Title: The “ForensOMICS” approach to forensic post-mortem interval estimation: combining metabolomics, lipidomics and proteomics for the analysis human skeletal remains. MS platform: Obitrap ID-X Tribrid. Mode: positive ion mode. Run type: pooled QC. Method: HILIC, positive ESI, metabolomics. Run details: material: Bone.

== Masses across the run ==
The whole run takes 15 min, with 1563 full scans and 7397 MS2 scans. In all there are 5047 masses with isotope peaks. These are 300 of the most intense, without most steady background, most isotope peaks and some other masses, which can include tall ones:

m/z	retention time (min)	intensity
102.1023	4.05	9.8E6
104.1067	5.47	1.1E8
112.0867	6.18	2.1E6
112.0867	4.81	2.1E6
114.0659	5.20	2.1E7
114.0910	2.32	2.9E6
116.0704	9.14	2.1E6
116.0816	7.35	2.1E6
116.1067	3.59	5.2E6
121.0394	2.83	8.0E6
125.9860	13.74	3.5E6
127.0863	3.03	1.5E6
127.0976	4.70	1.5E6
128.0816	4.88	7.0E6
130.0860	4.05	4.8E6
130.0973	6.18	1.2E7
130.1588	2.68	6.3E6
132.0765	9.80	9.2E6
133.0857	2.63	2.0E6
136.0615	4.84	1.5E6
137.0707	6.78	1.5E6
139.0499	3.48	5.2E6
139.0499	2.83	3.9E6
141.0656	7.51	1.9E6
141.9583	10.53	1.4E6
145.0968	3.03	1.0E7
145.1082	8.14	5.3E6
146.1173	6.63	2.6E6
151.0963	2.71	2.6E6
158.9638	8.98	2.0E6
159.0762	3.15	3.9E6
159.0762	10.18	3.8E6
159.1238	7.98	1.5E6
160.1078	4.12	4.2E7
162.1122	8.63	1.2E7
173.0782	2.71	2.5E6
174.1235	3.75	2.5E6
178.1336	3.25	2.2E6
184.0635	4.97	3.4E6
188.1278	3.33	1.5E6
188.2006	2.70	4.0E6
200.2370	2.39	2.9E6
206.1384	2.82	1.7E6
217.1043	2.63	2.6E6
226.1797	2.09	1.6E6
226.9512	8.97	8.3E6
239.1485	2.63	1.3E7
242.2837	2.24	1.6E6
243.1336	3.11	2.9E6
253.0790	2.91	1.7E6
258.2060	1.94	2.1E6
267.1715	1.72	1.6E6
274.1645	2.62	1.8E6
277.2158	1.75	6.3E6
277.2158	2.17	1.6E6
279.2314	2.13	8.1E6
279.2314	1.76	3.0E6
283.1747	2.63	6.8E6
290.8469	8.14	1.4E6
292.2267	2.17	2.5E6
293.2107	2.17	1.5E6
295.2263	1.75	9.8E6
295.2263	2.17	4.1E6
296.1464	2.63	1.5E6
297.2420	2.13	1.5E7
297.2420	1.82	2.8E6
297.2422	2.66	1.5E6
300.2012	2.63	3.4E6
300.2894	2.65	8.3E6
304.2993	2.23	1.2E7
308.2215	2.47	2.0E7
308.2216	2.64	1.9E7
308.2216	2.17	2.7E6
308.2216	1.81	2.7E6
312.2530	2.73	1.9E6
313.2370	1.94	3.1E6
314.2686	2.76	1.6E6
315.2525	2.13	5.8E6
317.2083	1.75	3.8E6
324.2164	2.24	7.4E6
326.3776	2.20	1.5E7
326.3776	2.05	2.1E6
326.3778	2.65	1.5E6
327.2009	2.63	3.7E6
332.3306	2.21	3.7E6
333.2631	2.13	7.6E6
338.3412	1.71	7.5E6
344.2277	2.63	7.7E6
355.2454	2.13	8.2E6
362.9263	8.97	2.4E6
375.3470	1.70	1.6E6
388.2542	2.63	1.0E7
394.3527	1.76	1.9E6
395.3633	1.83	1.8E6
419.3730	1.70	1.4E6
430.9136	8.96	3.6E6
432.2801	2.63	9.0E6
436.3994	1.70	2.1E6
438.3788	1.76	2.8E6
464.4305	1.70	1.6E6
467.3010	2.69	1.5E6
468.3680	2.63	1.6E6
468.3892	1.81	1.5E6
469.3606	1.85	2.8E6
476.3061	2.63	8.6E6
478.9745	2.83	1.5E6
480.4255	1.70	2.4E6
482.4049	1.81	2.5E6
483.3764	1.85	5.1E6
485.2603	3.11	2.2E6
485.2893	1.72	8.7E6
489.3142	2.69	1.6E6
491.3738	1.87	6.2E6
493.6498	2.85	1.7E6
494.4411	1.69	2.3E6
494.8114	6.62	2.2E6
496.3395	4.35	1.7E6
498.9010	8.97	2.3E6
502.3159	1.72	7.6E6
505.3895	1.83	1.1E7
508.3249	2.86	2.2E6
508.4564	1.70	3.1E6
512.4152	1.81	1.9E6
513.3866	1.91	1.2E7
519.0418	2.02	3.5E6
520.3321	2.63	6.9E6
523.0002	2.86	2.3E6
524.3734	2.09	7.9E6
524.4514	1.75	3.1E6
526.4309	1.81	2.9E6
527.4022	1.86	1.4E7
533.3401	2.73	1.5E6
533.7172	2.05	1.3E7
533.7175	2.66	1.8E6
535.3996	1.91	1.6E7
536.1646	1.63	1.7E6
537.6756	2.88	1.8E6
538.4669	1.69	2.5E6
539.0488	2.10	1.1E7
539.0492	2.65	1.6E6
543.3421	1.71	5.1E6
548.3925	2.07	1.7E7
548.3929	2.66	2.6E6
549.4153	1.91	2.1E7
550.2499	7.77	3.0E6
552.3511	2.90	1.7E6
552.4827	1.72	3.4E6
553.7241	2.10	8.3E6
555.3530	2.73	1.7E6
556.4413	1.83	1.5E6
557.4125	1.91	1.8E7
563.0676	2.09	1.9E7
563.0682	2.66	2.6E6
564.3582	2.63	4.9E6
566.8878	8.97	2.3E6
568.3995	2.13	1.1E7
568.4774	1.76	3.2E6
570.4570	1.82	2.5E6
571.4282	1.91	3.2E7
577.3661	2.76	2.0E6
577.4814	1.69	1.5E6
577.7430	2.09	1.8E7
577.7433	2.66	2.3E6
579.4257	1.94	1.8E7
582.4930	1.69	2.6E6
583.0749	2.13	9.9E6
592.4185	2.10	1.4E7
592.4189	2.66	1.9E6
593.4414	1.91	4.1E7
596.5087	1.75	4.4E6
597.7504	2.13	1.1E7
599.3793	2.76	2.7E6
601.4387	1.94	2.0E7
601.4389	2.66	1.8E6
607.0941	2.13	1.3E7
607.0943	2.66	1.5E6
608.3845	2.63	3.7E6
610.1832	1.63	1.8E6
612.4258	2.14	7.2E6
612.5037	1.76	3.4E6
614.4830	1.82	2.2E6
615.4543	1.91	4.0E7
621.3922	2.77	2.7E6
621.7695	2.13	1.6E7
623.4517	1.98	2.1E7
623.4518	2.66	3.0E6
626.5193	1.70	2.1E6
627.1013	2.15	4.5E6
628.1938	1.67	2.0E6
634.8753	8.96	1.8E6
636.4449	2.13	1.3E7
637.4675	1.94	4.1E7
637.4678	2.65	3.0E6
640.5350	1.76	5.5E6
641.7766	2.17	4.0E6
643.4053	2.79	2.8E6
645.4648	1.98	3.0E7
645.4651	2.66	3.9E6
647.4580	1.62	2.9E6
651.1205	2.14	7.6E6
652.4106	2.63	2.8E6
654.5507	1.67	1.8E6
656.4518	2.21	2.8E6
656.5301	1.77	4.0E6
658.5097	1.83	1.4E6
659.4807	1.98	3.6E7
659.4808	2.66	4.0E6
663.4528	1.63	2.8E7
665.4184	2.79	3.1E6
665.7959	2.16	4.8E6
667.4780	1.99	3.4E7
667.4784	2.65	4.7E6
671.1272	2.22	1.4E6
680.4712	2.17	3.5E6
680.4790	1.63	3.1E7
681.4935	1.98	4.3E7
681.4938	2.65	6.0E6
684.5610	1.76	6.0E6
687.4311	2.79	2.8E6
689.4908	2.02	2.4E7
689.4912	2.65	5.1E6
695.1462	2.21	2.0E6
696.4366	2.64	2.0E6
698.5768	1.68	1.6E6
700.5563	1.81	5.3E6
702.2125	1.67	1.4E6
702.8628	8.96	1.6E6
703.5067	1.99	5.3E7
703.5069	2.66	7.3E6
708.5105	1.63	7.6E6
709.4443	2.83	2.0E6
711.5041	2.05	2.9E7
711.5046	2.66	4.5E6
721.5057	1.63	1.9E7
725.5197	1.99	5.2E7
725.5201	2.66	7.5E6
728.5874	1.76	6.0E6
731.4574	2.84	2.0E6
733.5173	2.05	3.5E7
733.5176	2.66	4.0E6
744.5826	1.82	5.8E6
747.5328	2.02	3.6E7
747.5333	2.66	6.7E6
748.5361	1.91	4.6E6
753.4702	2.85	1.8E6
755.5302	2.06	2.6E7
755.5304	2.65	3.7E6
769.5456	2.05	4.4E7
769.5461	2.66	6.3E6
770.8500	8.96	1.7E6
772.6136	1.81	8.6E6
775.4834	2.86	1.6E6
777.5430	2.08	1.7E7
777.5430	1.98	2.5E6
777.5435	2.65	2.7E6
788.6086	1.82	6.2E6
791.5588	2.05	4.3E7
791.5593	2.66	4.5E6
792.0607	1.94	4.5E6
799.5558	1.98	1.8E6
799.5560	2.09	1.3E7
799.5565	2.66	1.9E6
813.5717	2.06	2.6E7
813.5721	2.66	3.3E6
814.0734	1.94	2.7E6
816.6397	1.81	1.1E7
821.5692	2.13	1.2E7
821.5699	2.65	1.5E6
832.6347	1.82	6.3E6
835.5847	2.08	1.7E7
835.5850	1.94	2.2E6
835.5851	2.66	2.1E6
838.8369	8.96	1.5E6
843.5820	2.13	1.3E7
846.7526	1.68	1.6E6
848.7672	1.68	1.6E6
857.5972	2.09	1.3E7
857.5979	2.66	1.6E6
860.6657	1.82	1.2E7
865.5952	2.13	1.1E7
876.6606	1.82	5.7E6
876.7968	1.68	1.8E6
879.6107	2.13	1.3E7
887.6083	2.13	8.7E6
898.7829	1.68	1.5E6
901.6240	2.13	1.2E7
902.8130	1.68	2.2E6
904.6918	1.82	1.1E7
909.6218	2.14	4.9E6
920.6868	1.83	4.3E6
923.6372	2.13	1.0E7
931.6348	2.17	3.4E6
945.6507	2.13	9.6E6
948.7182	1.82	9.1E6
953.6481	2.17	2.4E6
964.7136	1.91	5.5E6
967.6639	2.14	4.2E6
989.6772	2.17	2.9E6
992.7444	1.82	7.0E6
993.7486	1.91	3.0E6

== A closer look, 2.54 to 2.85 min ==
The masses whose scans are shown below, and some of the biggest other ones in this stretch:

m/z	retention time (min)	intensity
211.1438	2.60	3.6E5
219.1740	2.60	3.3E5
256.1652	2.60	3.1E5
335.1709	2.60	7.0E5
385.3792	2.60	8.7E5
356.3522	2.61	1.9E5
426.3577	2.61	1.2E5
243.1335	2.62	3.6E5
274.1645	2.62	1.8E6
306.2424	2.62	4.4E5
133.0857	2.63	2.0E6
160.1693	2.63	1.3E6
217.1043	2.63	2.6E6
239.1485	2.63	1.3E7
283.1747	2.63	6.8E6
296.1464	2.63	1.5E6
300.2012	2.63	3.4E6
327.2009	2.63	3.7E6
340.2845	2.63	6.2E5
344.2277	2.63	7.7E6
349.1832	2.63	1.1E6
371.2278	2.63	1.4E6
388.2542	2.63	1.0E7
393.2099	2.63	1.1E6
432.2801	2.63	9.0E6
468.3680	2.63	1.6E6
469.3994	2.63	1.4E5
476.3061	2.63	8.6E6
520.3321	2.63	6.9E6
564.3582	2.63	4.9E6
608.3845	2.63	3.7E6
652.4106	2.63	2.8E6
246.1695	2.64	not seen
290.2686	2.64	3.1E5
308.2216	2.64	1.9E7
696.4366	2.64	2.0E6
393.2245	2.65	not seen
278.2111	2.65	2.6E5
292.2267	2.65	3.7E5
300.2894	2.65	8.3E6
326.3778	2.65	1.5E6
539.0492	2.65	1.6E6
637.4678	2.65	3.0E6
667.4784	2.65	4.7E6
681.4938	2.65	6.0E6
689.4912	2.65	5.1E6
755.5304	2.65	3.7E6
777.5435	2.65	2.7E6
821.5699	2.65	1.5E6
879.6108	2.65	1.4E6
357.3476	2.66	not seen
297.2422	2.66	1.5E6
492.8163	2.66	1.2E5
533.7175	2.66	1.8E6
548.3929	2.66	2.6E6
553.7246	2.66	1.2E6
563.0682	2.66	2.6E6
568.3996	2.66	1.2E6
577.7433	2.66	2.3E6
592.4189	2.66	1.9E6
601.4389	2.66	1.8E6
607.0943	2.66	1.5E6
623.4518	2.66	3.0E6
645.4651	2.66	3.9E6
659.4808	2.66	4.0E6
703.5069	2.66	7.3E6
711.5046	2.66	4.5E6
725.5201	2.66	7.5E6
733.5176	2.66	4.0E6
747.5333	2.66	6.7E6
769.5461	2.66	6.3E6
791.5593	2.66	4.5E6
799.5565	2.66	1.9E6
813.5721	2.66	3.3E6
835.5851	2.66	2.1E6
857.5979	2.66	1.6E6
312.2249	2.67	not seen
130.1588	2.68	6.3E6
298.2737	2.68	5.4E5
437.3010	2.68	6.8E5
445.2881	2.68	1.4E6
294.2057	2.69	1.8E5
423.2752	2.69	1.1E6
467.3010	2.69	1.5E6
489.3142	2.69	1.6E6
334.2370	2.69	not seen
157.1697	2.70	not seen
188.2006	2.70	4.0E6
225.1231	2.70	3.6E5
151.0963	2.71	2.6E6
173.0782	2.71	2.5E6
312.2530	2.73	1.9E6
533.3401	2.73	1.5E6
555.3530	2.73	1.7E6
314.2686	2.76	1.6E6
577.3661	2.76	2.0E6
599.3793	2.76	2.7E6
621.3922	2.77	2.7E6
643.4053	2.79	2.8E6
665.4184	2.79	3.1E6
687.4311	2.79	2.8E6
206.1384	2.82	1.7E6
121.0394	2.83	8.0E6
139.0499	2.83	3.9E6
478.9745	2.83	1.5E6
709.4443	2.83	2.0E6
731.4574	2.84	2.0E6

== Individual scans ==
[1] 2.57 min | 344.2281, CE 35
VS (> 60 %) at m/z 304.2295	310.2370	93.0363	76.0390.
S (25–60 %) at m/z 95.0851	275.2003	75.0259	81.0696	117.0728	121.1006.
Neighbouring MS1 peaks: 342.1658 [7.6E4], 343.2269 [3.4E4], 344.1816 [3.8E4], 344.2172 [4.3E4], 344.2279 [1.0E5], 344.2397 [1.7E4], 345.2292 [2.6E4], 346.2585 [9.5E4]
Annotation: Best ion formula, uncertain: C14H34NO8+. This ion alone may not settle the call. Some main peaks are unassigned, so the spectrum may be mixed.

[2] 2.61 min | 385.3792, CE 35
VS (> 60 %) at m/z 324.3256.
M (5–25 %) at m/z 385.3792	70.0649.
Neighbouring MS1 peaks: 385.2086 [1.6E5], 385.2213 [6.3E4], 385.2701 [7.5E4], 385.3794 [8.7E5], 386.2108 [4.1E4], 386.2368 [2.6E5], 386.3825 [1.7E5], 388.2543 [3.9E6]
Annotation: Tentatively N,N-dimethyl-3-(octadecanoylamino)propan-1-amine oxide, CCCCCCCCCCCCCCCCCC(=O)NCCC[N+](C)(C)[O-] or a related isomer (C23H48N2O2, [M+H]+).
Fragment ions: 385.3792 precursor; 324.3256 C21H42NO+ (C2H7NO lost); 70.0649 C4H8N+

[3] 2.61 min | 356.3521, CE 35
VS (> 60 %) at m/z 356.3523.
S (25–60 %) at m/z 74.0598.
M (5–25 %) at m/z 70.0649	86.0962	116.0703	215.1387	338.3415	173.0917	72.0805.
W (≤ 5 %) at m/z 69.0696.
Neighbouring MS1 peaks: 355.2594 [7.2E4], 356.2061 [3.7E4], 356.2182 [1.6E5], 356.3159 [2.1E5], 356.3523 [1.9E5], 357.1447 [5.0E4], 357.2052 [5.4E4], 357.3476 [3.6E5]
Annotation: Best ion formula, uncertain: C22H46NO2+. The spectrum may be mixed.
Fragment ions: 356.3523 precursor; 338.3415 C22H44NO+ (H2O lost); 116.0703 C5H10NO2+; 86.0962 C5H12N+; 74.0598 C3H8NO+; 72.0805 C4H10N+; 70.0649 C4H8N+; 69.0696 C5H9+
Ranked candidates for C22H45NO2 [M+H]+: n-oleyldiethanolamine, CCCCCCCCC=CCCCCCCCCN(CCO)CCO 0.43; other 0.57

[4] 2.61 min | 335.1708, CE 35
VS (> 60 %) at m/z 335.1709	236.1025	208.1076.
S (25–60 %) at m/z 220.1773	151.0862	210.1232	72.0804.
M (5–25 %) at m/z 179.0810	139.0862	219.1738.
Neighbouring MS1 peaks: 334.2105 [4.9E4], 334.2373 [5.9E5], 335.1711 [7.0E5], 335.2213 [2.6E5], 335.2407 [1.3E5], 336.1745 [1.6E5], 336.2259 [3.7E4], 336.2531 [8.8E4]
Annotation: Best ion formula, uncertain: C16H23N4O4+.
Fragment ions: 335.1709 precursor; 236.1025 C11H14N3O3+ (C5H9NO lost); 210.1232 C10H16N3O2+ (C6H7NO2 lost); 208.1076 C10H14N3O2+ (C6H9NO2 lost); 179.0810 C9H11N2O2+ (C7H12N2O2 lost); 151.0862 C8H11N2O+ (C8H12N2O3 lost); 139.0862 C7H11N2O+ (C9H12N2O3 lost); 72.0804 C4H10N+

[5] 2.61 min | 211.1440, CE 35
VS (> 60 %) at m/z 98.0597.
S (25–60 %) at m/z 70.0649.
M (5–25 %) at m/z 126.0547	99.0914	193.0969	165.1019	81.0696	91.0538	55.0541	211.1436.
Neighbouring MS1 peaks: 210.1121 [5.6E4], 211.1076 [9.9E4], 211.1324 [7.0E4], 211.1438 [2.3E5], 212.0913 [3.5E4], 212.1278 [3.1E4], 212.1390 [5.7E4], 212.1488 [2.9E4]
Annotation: C11H19N2O2+; most likely C11H18N2O2 as [M+H]+. No structure assigned.
Fragment ions: 211.1436 precursor; 165.1019 C9H13N2O+ (C2H6O lost); 126.0547 C6H8NO2+ (C5H11N lost); 99.0914 C5H11N2+ (C6H8O2 lost); 98.0597 C5H8NO+ (C6H11NO lost); 91.0538 C7H7+ (C4H12N2O2 lost); 81.0696 C6H9+ (C5H10N2O2 lost); 70.0649 C4H8N+ (C7H11NO2 lost); 55.0541 C4H7+ (C7H12N2O2 lost)
Ranked candidates for C11H18N2O2 [M+H]+: Cyclo(proline-leucine), CC(C)CC1NC(=O)C2CCCN2C1=O 0.17; N-cyclopentyl-1-formylpyrrolidine-2-carboxamide, O=CN1CCCC1C(=O)NC1CCCC1 0.04; 2-(piperidine-1-carbonyl)pyrrolidine-1-carbaldehyde, O=CN1CCCC1C(=O)N1CCCCC1 0.04; other 0.75

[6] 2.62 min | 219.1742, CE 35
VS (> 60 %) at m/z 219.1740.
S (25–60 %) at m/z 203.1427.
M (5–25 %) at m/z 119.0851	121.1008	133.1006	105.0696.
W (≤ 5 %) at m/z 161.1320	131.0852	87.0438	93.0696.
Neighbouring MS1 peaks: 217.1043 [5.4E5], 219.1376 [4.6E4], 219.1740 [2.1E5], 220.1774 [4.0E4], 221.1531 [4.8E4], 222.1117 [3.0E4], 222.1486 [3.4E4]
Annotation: The ion is C15H23O+. Possibly formed in the source.
Fragment ions: 219.1740 precursor; 203.1427 C14H19O+ (CH4 lost); 161.1320 C12H17+ (C3H6O lost); 133.1006 C10H13+ (C5H10O lost); 131.0852 C10H11+ (C5H12O lost); 121.1008 C9H13+ (C6H10O lost); 119.0851 C9H11+ (C6H12O lost); 105.0696 C8H9+ (C7H14O lost); 93.0696 C7H9+ (C8H14O lost)

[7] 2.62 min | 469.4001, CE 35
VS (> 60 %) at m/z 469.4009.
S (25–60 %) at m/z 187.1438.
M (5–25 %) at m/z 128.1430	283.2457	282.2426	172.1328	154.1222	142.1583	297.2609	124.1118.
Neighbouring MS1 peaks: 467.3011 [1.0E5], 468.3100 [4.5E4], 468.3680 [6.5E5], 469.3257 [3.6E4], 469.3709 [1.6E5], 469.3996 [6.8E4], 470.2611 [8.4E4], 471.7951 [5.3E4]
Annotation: Unknown. The spectrum may be mixed.

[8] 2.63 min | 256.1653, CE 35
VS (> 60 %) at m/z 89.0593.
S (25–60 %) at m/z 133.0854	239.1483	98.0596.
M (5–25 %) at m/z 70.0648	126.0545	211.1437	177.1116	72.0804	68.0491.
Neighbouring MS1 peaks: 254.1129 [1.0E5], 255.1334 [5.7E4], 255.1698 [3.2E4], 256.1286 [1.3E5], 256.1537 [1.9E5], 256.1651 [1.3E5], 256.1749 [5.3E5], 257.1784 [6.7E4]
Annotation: Best ion formula, uncertain: C12H22N3O3+. The spectrum may be mixed.
Fragment ions: 211.1437 C11H19N2O2+ (CH3NO lost); 126.0545 C6H8NO2+ (C6H14N2O lost); 98.0596 C5H8NO+ (C7H14N2O2 lost); 72.0804 C4H10N+ (C8H12N2O3 lost); 70.0648 C4H8N+ (C8H14N2O3 lost); 68.0491 C4H6N+ (C8H16N2O3 lost)

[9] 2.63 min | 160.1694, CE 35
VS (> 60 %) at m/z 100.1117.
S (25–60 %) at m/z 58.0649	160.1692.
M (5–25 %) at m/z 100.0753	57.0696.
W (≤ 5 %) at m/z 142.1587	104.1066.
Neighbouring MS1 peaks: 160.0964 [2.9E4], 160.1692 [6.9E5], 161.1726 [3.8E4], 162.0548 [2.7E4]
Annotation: C9H22NO+; most likely C9H21NO as [M+H]+. No structure assigned.
Fragment ions: 160.1692 precursor; 142.1587 C9H20N+ (H2O lost); 100.1117 C6H14N+ (C3H8O lost); 58.0649 C3H8N+ (C6H14O lost); 57.0696 C4H9+ (C5H13NO lost)
Ranked candidates for C9H21NO [M+H]+: 4-[butyl(methyl)amino]butan-2-ol, CCCCN(C)CCC(C)O (in silico) 0.15; other 0.85

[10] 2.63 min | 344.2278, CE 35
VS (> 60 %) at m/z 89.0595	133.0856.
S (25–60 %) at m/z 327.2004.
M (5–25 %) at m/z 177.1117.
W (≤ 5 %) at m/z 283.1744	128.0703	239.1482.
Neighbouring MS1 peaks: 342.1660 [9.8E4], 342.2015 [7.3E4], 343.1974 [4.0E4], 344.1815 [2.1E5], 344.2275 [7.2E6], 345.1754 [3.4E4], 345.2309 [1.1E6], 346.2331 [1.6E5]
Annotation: Likely heptaethylene glycol, OCCOCCOCCOCCOCCOCCOCCO (C14H30O8, [M+NH4]+).
Fragment ions: 327.2004 C14H31O8+ (NH3 lost); 283.1744 C12H27O7+ from *OCCOCCOCCOCCOCCOCCO; 177.1117 C8H17O4+ from *CCOCCOCCOCCO; 133.0856 C6H13O3+ from *CCOCCOCCO; 89.0595 C4H9O2+ from *CCOCCO
Ranked candidates for C14H30O8 [M+NH4]+: heptaethylene glycol, OCCOCCOCCOCCOCCOCCOCCO 0.73; other 0.27

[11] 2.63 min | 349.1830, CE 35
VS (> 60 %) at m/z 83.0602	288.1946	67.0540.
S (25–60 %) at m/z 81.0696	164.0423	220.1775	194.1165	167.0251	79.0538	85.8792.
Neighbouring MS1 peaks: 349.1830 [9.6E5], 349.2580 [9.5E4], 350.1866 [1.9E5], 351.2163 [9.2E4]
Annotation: Appears at about the same time as scan 10, and together they fit one molecule, C14H30O8, as [M+NH4]+ there and [M+Na]+ here. So this ion is probably C14H30NaO8+.

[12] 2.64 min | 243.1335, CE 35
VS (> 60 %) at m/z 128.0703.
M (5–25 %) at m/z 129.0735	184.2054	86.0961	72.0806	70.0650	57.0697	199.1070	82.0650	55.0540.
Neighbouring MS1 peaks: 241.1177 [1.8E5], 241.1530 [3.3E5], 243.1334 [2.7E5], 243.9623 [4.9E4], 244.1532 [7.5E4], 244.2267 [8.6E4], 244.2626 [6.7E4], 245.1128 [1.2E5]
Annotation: C11H19N2O4+; most likely C11H18N2O4 as [M+H]+. No structure assigned.
Fragment ions: 199.1070 C9H15N2O3+ (C2H4O lost); 128.0703 C6H10NO2+ (C5H9NO2 lost); 86.0961 C5H12N+ (C6H7NO4 lost); 82.0650 C5H8N+ (C6H11NO4 lost); 72.0806 C4H10N+ (C7H9NO4 lost); 70.0650 C4H8N+ (C7H11NO4 lost); 57.0697 C4H9+ (C7H10N2O4 lost); 55.0540 C4H7+ (C7H12N2O4 lost)

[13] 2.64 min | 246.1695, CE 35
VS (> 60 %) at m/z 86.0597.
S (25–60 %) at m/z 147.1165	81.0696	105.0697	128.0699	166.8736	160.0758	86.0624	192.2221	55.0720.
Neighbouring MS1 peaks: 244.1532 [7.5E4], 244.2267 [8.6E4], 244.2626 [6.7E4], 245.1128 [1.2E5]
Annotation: The ion is C12H24NO4+.
Fragment ions: 147.1165 C11H15+; 128.0699 C6H10NO2+ (C6H14O2 lost); 105.0697 C8H9+; 86.0597 C4H8NO+ (C8H16O3 lost); 81.0696 C6H9+ (C6H15NO4 lost)

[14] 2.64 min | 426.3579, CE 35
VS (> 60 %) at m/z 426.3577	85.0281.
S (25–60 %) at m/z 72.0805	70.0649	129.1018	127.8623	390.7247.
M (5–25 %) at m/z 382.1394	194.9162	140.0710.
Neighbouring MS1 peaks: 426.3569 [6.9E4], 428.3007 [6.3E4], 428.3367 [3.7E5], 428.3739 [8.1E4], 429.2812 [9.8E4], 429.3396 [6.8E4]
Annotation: Best ion formula, uncertain: C25H48NO4+. This scan alone may not settle the call.

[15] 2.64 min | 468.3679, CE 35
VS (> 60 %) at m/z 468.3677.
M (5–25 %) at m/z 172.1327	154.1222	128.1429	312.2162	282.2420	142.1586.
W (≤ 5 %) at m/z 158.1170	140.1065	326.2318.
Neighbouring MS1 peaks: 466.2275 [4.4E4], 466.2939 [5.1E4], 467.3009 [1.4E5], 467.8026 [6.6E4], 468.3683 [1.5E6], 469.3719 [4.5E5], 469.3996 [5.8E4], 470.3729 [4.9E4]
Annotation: Best ion formula, uncertain: C27H50NO5+.
Fragment ions: 468.3677 precursor; 326.2318 C18H32NO4+ (C9H18O lost); 312.2162 C17H30NO4+ (C10H20O lost); 282.2420 C17H32NO2+ (C10H18O3 lost); 172.1327 C9H18NO2+; 158.1170 C8H16NO2+; 154.1222 C9H16NO+; 142.1586 C9H20N+; 140.1065 C8H14NO+; 128.1429 C8H18N+

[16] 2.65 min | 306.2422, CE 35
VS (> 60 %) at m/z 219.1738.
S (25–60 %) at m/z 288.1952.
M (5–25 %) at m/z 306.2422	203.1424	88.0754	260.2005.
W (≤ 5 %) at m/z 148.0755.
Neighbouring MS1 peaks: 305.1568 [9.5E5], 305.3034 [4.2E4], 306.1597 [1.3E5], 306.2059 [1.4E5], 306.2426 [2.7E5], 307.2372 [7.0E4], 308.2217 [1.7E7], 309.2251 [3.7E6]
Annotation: The ion is C19H32NO2+. Class: Benzene and substituted derivatives.
Fragment ions: 306.2422 precursor; 260.2005 C17H26NO+ (C2H6O lost); 219.1738 C15H23O+ (C4H9NO lost); 203.1424 C14H19O+ (C5H13NO lost); 88.0754 C4H10NO+

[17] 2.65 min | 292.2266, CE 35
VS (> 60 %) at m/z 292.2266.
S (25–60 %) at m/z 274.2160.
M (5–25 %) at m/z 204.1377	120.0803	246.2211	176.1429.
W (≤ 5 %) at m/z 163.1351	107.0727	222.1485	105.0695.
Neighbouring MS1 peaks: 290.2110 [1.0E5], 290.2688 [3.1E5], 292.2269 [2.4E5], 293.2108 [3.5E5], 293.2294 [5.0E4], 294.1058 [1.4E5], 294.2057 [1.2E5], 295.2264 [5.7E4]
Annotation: C18H30NO2+; most likely C18H29NO2 as [M+H]+. No structure assigned.
Fragment ions: 292.2266 precursor; 274.2160 C18H28NO+ (H2O lost); 246.2211 C17H28N+ (CH2O2 lost); 222.1485 C13H20NO2+ (C5H10 lost); 204.1377 C13H18NO+ (C5H12O lost); 176.1429 C12H18N+ (C6H12O2 lost); 163.1351 C11H17N+•; 120.0803 C8H10N+ (C10H20O2 lost); 107.0727 C7H9N+•; 105.0695 C8H9+ (C10H21NO2 lost)

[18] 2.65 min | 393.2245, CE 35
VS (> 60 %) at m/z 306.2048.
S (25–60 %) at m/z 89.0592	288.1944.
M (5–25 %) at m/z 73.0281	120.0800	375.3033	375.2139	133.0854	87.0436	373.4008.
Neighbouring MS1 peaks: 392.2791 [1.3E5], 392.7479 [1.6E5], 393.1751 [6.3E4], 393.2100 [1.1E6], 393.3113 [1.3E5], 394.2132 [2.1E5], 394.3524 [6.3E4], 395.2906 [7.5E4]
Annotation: Losses from the precursor: H2O to 375.2139.

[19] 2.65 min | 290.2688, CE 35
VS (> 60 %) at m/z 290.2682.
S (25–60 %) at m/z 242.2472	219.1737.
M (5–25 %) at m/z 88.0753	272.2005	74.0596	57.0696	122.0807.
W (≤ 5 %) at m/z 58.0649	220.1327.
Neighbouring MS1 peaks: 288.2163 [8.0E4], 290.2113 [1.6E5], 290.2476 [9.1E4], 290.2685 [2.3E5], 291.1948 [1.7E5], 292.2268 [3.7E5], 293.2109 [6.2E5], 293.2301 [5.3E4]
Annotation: The ion is C16H36NO3+.
Fragment ions: 290.2682 precursor; 242.2472 C15H32NO+ (CH4O2 lost); 122.0807 C4H12NO3+ (C12H24 lost); 88.0753 C4H10NO+; 74.0596 C3H8NO+; 58.0649 C3H8N+; 57.0696 C4H9+
Ranked candidates for C16H36NO3 [M]+: dodecyl-hydroxy-bis(2-hydroxyethyl)azanium, CCCCCCCCCCCC[N+](O)(CCO)CCO 0.38; CCCCCCCCCCCC[N+](CO)(CO)CCO (in silico) 0.04; other 0.58

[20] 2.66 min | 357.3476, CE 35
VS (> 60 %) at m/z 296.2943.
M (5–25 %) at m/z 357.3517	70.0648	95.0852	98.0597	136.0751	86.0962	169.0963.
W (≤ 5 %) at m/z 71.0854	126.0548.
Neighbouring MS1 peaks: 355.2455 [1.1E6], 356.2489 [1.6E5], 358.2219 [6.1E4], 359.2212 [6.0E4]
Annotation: C21H45N2O2+; most likely C21H44N2O2 as [M+H]+. No structure assigned.
Fragment ions: 296.2943 C19H38NO+ (C2H7NO lost); 98.0597 C5H8NO+; 95.0852 C7H11+; 86.0962 C5H12N+; 71.0854 C5H11+; 70.0648 C4H8N+
Ranked candidates for C21H44N2O2 [M+H]+: 3-(hexadecanoylamino)-N,N-dimethylpropan-1-amine oxide, CCCCCCCCCCCCCCCC(=O)NCCC[N+](C)(C)[O-] 0.25; N-[3-(2-hydroxyethylamino)propyl]hexadecanamide, CCCCCCCCCCCCCCCC(=O)NCCCNCCO 0.06; other 0.69

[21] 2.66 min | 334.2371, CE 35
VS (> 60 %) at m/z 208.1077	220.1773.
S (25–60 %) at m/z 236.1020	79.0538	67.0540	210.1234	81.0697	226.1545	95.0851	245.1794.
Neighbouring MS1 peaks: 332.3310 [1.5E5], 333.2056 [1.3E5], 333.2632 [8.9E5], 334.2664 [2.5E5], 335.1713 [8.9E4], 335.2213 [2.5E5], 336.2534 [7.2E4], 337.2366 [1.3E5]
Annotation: The ion is C20H32NO3+.
Fragment ions: 210.1234 C12H18O3+•; 208.1077 C12H16O3+•; 95.0851 C7H11+; 81.0697 C6H9+; 79.0538 C6H7+; 67.0540 C5H7+
Ranked candidates for C20H28O3 [M+NH4]+: 15-deoxy-PGJ2, CCCCCC=CC=C1C(=O)C=CC1CC=CCCCC(=O)O 0.11; other 0.89

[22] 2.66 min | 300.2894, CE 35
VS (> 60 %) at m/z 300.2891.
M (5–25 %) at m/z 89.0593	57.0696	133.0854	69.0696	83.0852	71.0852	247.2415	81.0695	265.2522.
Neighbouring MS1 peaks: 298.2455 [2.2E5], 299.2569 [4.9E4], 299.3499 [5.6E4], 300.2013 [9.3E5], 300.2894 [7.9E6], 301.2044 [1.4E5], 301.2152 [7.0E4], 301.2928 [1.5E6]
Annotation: The ion is C18H38NO2+.
Fragment ions: 300.2891 precursor; 265.2522 C18H33O+ (H2O + NH3 lost); 247.2415 C18H31+ (2 H2O + NH3 lost); 83.0852 C6H11+; 81.0695 C6H9+; 71.0852 C5H11+; 69.0696 C5H9+; 57.0696 C4H9+

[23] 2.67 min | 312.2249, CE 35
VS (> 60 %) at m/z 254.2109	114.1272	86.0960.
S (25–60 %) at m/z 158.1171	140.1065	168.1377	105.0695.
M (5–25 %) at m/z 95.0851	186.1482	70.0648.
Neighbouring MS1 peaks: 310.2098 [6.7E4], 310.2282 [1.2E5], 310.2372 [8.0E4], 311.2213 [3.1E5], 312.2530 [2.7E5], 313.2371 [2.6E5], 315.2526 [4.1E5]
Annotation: No annotation.

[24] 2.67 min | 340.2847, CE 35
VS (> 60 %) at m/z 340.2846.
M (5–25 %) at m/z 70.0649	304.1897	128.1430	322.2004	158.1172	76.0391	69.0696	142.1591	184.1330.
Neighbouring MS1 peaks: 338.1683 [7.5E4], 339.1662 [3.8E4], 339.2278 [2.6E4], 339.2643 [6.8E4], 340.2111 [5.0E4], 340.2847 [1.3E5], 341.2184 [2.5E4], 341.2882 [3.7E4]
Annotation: Best ion formula, uncertain: C20H38NO3+. This scan alone may not settle the call.
Fragment ions: 340.2846 precursor; 184.1330 C10H18NO2+ (C10H20O lost); 158.1172 C8H16NO2+ (C12H22O lost); 142.1591 C9H20N+ (C11H18O3 lost); 128.1430 C8H18N+; 76.0391 C2H6NO2+; 70.0649 C4H8N+; 69.0696 C5H9+

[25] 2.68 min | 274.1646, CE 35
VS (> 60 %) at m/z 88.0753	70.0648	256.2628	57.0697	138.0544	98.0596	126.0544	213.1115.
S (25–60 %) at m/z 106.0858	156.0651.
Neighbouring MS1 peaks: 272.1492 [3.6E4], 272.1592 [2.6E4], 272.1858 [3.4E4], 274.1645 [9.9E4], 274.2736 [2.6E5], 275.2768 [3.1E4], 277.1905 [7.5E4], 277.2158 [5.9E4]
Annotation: Best ion formula, uncertain: C13H24NO5+. The spectrum may be mixed.
Fragment ions: 213.1115 C11H17O4+ (C2H7NO lost); 156.0651 C7H10NO3+ (C6H14O2 lost); 138.0544 C7H8NO2+; 126.0544 C6H8NO2+ (C7H16O3 lost); 106.0858 C4H12NO2+ (C9H12O3 lost); 98.0596 C5H8NO+ (C8H16O4 lost); 88.0753 C4H10NO+ (C9H14O4 lost); 70.0648 C4H8N+; 57.0697 C4H9+

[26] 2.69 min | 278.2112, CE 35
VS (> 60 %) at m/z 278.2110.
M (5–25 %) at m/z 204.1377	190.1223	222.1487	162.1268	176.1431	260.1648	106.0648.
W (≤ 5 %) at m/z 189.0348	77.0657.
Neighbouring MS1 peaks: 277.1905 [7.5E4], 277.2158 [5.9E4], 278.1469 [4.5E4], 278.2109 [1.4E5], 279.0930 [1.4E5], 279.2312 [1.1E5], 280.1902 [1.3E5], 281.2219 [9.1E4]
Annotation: The ion is C17H28NO2+.
Fragment ions: 278.2110 precursor; 222.1487 C13H20NO2+ (C4H8 lost); 204.1377 C13H18NO+ (C4H10O lost); 190.1223 C12H16NO+ (C5H12O lost); 176.1431 C12H18N+ (C5H10O2 lost); 162.1268 C11H16N+ (C6H12O2 lost); 106.0648 C7H8N+ (C10H20O2 lost)

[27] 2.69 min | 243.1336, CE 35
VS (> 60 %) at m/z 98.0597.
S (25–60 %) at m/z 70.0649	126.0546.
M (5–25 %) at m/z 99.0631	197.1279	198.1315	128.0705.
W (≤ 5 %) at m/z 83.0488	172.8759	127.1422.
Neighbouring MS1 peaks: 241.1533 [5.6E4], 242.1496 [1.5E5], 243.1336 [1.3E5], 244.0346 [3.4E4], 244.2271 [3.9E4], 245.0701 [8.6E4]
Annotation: C11H19N2O4+; most likely C11H18N2O4 as [M+H]+. No structure assigned. Class: Carboxylic acids and derivatives.
Fragment ions: 197.1279 C10H17N2O2+ (CH2O2 lost); 128.0705 C6H10NO2+ (C5H9NO2 lost); 126.0546 C6H8NO2+ (C5H11NO2 lost); 98.0597 C5H8NO+ (C6H11NO3 lost); 83.0488 C5H7O+ (C6H12N2O3 lost); 70.0649 C4H8N+ (C7H11NO4 lost)
Ranked candidates for C11H18N2O4 [M+H]+: CC(C)C(NC(=O)CN1CCCC1=O)C(=O)O 0.08; CC(C)C(NC(=O)C1CCCN1C=O)C(=O)O (in silico) 0.05; other 0.87

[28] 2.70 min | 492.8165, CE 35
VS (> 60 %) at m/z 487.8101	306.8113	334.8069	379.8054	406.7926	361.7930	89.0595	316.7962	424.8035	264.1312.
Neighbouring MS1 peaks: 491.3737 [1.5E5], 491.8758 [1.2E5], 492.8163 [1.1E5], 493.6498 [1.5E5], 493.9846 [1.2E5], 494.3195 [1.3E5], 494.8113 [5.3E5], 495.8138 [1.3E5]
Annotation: Likely inorganic or metal-containing ion.

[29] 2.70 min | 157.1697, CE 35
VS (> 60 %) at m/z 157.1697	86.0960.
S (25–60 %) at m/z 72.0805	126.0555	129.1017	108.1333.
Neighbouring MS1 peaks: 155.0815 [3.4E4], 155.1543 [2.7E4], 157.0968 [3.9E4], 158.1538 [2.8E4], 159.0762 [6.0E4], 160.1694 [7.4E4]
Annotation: C9H21N2+; most likely C9H20N2 as [M+H]+. No structure assigned.
Fragment ions: 157.1697 precursor; 86.0960 C5H12N+ (C4H9N lost); 72.0805 C4H10N+ (C5H11N lost)

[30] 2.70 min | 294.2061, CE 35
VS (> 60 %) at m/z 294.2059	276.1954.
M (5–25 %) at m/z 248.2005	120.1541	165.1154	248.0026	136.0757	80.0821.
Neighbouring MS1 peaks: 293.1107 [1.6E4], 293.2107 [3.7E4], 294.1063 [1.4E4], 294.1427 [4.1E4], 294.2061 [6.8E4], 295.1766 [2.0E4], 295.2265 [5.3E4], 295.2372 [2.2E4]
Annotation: C17H28NO3+; most likely C17H27NO3 as [M+H]+. No structure assigned.
Fragment ions: 294.2059 precursor; 276.1954 C17H26NO2+ (H2O lost); 248.2005 C16H26NO+ (CH2O2 lost); 136.0757 C8H10NO+ (C9H18O2 lost)

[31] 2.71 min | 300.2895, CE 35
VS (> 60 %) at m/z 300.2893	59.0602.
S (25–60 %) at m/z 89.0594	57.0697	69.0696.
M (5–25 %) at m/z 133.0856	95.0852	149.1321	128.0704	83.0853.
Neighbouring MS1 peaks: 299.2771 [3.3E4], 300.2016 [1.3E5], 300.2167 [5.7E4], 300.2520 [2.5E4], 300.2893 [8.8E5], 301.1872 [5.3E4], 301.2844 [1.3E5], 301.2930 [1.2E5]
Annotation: The ion is C18H38NO2+.
Fragment ions: 300.2893 precursor; 149.1321 C11H17+; 95.0852 C7H11+; 83.0853 C6H11+; 69.0696 C5H9+; 57.0697 C4H9+

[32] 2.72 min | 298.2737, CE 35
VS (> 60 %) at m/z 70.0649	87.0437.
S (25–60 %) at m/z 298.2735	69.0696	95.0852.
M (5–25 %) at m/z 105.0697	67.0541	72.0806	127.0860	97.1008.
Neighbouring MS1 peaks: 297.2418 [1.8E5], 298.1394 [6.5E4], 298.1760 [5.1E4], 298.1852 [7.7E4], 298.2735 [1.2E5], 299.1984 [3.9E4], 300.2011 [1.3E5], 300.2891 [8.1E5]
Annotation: The ion is C18H36NO2+.
Fragment ions: 298.2735 precursor; 105.0697 C8H9+; 97.1008 C7H13+; 95.0852 C7H11+; 87.0437 C4H7O2+; 72.0806 C4H10N+; 70.0649 C4H8N+; 69.0696 C5H9+; 67.0541 C5H7+
Ranked candidates for C18H35NO2 [M+H]+: CCCCCCCCCCC=CCNC(C(=O)O)C(C)C 0.08; CCCCCCCCCCCCCN1CCCC1C(=O)O 0.05; 2-aminooctadec-9-enoic acid, CCCCCCCCC=CCCCCCCC(N)C(=O)O 0.05; 4-(2-aminoethyl)hexadec-9-enoic acid, CCCCCCC=CCCCCC(CCN)CCC(=O)O 0.03; other 0.79

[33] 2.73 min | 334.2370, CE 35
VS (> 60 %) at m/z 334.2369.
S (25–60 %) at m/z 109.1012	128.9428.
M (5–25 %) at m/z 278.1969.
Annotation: Best ion formula, uncertain: C20H32NO3+.

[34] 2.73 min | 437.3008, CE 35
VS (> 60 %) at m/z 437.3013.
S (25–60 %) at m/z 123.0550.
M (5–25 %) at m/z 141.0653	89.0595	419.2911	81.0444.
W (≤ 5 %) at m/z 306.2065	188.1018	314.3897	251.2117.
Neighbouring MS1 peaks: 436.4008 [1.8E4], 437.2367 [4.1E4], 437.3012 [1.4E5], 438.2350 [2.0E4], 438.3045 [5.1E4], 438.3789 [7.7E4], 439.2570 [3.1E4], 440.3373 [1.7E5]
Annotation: C24H41N2O5+; most likely C24H40N2O5 as [M+H]+. No structure assigned. This scan alone may not settle the call.
Fragment ions: 437.3013 precursor; 251.2117 C15H27N2O+ (C9H14O4 lost); 141.0653 C6H9N2O2+; 123.0550 C6H7N2O+; 81.0444 C4H5N2+

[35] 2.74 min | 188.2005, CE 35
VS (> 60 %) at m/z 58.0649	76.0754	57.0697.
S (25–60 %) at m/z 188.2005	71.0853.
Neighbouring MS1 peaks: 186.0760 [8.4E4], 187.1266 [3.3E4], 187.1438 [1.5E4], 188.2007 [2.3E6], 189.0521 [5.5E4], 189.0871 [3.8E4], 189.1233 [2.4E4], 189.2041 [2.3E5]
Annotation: C11H26NO+; most likely C11H25NO as [M+H]+. No structure assigned.
Fragment ions: 188.2005 precursor; 76.0754 C3H10NO+ (C8H16 lost); 71.0853 C5H11+ (C6H15NO lost); 58.0649 C3H8N+ (C8H18O lost); 57.0697 C4H9+ (C7H17NO lost)

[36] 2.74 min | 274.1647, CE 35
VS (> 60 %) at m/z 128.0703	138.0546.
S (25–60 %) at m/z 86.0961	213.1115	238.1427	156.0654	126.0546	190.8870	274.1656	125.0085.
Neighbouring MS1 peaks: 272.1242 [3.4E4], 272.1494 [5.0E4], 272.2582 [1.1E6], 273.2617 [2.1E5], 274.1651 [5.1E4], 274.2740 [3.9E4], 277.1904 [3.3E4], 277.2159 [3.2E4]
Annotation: Best ion formula, uncertain: C13H24NO5+. This scan alone may not settle the call.
Fragment ions: 274.1656 precursor; 238.1427 C13H20NO3+ (2 H2O lost); 213.1115 C11H17O4+ (C2H7NO lost); 156.0654 C7H10NO3+ (C6H14O2 lost); 138.0546 C7H8NO2+; 128.0703 C6H10NO2+ (C7H14O3 lost); 126.0546 C6H8NO2+ (C7H16O3 lost); 86.0961 C5H12N+ (C8H12O5 lost)

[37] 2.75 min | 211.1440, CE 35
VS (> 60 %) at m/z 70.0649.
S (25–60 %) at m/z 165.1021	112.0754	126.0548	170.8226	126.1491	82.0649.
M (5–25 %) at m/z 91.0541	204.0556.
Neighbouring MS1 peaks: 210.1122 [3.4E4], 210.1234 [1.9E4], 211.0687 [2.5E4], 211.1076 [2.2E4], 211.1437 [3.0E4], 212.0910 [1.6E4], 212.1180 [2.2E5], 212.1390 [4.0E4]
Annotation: C11H19N2O2+; most likely C11H18N2O2 as [M+H]+. No structure assigned. The spectrum may be mixed.
Fragment ions: 165.1021 C9H13N2O+ (C2H6O lost); 126.0548 C6H8NO2+ (C5H11N lost); 112.0754 C6H10NO+ (C5H9NO lost); 91.0541 C7H7+ (C4H12N2O2 lost); 82.0649 C5H8N+ (C6H11NO2 lost); 70.0649 C4H8N+ (C7H11NO2 lost)

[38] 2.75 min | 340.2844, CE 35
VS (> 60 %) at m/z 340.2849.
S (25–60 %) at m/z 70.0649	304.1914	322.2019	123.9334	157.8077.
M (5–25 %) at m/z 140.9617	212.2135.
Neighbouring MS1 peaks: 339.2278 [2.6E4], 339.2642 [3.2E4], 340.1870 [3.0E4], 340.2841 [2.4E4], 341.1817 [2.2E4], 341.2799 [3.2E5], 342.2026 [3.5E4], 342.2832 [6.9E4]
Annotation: Best ion formula, uncertain: C20H38NO3+. The spectrum may be mixed.

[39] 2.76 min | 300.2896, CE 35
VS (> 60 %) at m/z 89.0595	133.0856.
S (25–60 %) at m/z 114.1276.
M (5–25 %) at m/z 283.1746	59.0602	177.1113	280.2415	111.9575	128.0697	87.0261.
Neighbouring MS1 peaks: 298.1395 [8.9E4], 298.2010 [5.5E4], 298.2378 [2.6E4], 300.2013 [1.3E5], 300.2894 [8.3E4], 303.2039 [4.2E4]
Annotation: The ion is C18H38NO2+. Some main peaks are unassigned, so the spectrum may be mixed. The spectrum may be mixed.

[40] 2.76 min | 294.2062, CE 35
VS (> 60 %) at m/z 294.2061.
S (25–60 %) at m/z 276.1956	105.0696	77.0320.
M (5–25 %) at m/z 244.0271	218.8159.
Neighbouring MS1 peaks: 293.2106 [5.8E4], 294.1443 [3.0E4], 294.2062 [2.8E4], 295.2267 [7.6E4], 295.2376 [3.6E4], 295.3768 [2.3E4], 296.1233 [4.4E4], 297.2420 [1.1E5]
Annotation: The ion is C17H28NO3+. The spectrum may be mixed.

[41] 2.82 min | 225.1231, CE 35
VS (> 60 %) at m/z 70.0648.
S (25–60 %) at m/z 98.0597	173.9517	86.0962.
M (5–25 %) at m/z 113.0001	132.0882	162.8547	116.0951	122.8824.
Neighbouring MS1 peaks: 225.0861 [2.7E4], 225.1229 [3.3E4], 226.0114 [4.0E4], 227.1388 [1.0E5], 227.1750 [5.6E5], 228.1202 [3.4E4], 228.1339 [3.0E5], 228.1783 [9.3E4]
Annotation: Best ion formula, uncertain: C11H17N2O3+.
Fragment ions: 98.0597 C5H8NO+ (C6H9NO2 lost); 86.0962 C5H12N+ (C6H5NO3 lost); 70.0648 C4H8N+ (C7H9NO3 lost)

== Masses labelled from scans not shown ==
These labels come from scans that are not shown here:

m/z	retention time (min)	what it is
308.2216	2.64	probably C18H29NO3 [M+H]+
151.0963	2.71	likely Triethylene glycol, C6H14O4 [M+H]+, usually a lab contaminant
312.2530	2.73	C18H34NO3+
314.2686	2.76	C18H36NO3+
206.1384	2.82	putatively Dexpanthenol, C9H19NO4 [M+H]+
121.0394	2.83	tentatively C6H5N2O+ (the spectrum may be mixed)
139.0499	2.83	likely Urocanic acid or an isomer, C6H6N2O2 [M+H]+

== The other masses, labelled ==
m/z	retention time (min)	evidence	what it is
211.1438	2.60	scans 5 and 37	probably C11H18N2O2 [M+H]+
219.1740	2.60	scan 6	C15H23O+
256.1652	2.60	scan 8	tentatively C12H22N3O3+ (the spectrum may be mixed)
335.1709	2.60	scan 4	tentatively C16H23N4O4+
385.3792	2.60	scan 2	tentatively N,N-dimethyl-3-(octadecanoylamino)propan-1-amine oxide or an isomer, C23H48N2O2 [M+H]+, usually a lab contaminant
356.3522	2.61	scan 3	tentatively C22H46NO2+ (the spectrum may be mixed)
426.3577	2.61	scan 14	tentatively C25H48NO4+
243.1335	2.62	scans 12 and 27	probably C11H18N2O4 [M+H]+
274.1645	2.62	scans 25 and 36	tentatively C13H24NO5+ (the spectrum may be mixed)
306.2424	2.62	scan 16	C19H32NO2+
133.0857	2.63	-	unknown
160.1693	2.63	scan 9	probably C9H21NO [M+H]+
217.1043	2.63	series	probably an ethoxylated polymer, in a series 44.026 Da apart in neutral mass
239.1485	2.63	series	probably an ethoxylated polymer, in a series 44.026 Da apart in neutral mass
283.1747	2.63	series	probably an ethoxylated polymer, in a series 44.026 Da apart in neutral mass
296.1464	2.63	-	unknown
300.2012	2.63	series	probably an ethoxylated polymer, in a series 44.026 Da apart in neutral mass
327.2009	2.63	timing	probably [M+H]+ of the molecule that gives 344.2277 (likely heptaethylene glycol), usually a lab contaminant
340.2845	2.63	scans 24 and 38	tentatively C20H38NO3+
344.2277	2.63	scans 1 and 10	likely heptaethylene glycol, C14H30O8 [M+NH4]+, usually a lab contaminant
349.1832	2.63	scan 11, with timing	probably [M+Na]+ of the molecule that gives 344.2277 (likely heptaethylene glycol), usually a lab contaminant
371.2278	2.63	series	probably an ethoxylated polymer, in a series 44.026 Da apart in neutral mass
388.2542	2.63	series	probably an ethoxylated polymer, in a series 44.026 Da apart in neutral mass
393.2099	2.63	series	probably an ethoxylated polymer, in a series 44.026 Da apart in neutral mass
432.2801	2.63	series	probably an ethoxylated polymer, in a series 44.026 Da apart in neutral mass
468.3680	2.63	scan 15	tentatively C27H50NO5+
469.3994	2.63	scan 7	unknown
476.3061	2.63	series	probably an ethoxylated polymer, in a series 44.026 Da apart in neutral mass
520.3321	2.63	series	probably an ethoxylated polymer, in a series 44.026 Da apart in neutral mass
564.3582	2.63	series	probably an ethoxylated polymer, in a series 44.026 Da apart in neutral mass
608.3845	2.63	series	probably an ethoxylated polymer, in a series 44.026 Da apart in neutral mass
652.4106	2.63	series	probably an ethoxylated polymer, in a series 44.026 Da apart in neutral mass
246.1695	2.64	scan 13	C12H24NO4+ (not in the survey scan, so doubtful)
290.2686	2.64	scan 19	C16H36NO3+
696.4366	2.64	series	probably an ethoxylated polymer, in a series 44.026 Da apart in neutral mass
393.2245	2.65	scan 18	unknown
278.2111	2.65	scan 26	C17H28NO2+
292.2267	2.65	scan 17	probably C18H29NO2 [M+H]+
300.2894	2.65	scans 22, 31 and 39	C18H38NO2+
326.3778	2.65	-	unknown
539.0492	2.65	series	probably an ethoxylated polymer, in a series 44.026 Da apart in neutral mass
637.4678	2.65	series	probably an ethoxylated polymer, in a series 44.026 Da apart in neutral mass
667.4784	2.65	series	probably an ethoxylated polymer, in a series 44.026 Da apart in neutral mass
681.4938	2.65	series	probably an ethoxylated polymer, in a series 44.026 Da apart in neutral mass
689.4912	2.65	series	probably an ethoxylated polymer, in a series 44.026 Da apart in neutral mass
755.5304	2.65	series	probably an ethoxylated polymer, in a series 44.026 Da apart in neutral mass
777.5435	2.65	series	probably an ethoxylated polymer, in a series 44.026 Da apart in neutral mass
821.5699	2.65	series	probably an ethoxylated polymer, in a series 44.026 Da apart in neutral mass
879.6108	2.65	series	probably an ethoxylated polymer, in a series 44.026 Da apart in neutral mass
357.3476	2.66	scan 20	probably C21H44N2O2 [M+H]+ (not in the survey scan, so doubtful)
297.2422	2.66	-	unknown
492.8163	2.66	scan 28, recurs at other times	probably an inorganic or metal-containing ion (perhaps background, or a peak's tail)
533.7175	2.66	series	probably an ethoxylated polymer, in a series 44.026 Da apart in neutral mass
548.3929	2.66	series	probably an ethoxylated polymer, in a series 44.026 Da apart in neutral mass
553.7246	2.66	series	probably an ethoxylated polymer, in a series 44.026 Da apart in neutral mass
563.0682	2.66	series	probably an ethoxylated polymer, in a series 44.026 Da apart in neutral mass
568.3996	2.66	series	probably an ethoxylated polymer, in a series 44.026 Da apart in neutral mass
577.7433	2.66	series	probably an ethoxylated polymer, in a series 44.026 Da apart in neutral mass
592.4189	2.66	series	probably an ethoxylated polymer, in a series 44.026 Da apart in neutral mass
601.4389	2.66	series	probably an ethoxylated polymer, in a series 44.026 Da apart in neutral mass
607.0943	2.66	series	probably an ethoxylated polymer, in a series 44.026 Da apart in neutral mass
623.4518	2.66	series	probably an ethoxylated polymer, in a series 44.026 Da apart in neutral mass
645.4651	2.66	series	probably an ethoxylated polymer, in a series 44.026 Da apart in neutral mass
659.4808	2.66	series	probably an ethoxylated polymer, in a series 44.026 Da apart in neutral mass
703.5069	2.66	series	probably an ethoxylated polymer, in a series 44.026 Da apart in neutral mass
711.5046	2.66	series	probably an ethoxylated polymer, in a series 44.026 Da apart in neutral mass
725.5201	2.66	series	probably an ethoxylated polymer, in a series 44.026 Da apart in neutral mass
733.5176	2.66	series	probably an ethoxylated polymer, in a series 44.026 Da apart in neutral mass
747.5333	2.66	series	probably an ethoxylated polymer, in a series 44.026 Da apart in neutral mass
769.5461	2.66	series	probably an ethoxylated polymer, in a series 44.026 Da apart in neutral mass
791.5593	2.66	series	probably an ethoxylated polymer, in a series 44.026 Da apart in neutral mass
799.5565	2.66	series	probably an ethoxylated polymer, in a series 44.026 Da apart in neutral mass
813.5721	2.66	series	probably an ethoxylated polymer, in a series 44.026 Da apart in neutral mass
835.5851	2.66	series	probably an ethoxylated polymer, in a series 44.026 Da apart in neutral mass
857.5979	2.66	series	probably an ethoxylated polymer, in a series 44.026 Da apart in neutral mass
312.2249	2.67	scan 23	unknown
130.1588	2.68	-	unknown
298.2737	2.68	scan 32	C18H36NO2+
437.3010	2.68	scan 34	probably C24H40N2O5 [M+H]+
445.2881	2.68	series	probably an ethoxylated polymer, in a series 44.026 Da apart in neutral mass
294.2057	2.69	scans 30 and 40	probably C17H27NO3 [M+H]+
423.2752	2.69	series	probably an ethoxylated polymer, in a series 44.026 Da apart in neutral mass
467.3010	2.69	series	probably an ethoxylated polymer, in a series 44.026 Da apart in neutral mass
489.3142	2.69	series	probably an ethoxylated polymer, in a series 44.026 Da apart in neutral mass
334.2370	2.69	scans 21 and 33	C20H32NO3+ (not in the survey scan, so doubtful)
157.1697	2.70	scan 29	probably C9H20N2 [M+H]+ (not in the survey scan, so doubtful)
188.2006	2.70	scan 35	probably C11H25NO [M+H]+
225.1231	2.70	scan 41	tentatively C11H17N2O3+
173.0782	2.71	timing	probably [M+Na]+ of the molecule that gives 151.0963 (likely Triethylene glycol), usually a lab contaminant
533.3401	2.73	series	probably an ethoxylated polymer, in a series 44.026 Da apart in neutral mass
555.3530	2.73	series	probably an ethoxylated polymer, in a series 44.026 Da apart in neutral mass
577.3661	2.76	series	probably an ethoxylated polymer, in a series 44.026 Da apart in neutral mass
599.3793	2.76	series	probably an ethoxylated polymer, in a series 44.026 Da apart in neutral mass
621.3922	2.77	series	probably an ethoxylated polymer, in a series 44.026 Da apart in neutral mass
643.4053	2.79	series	probably an ethoxylated polymer, in a series 44.026 Da apart in neutral mass
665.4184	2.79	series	probably an ethoxylated polymer, in a series 44.026 Da apart in neutral mass
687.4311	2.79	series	probably an ethoxylated polymer, in a series 44.026 Da apart in neutral mass
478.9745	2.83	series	probably an ethoxylated polymer, in a series 44.026 Da apart in neutral mass
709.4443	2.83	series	probably an ethoxylated polymer, in a series 44.026 Da apart in neutral mass
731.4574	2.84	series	probably an ethoxylated polymer, in a series 44.026 Da apart in neutral mass

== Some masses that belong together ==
- At 2.63 min, 3 masses probably come from one molecule, likely heptaethylene glycol (C14H30O8), usually a lab contaminant: 344.2277 [M+NH4]+, 327.2009 [M+H]+ and 349.1832 [M+Na]+.
- At 2.71 min, 2 masses probably come from one molecule, likely Triethylene glycol (C6H14O4), usually a lab contaminant: 151.0963 [M+H]+ and 173.0782 [M+Na]+.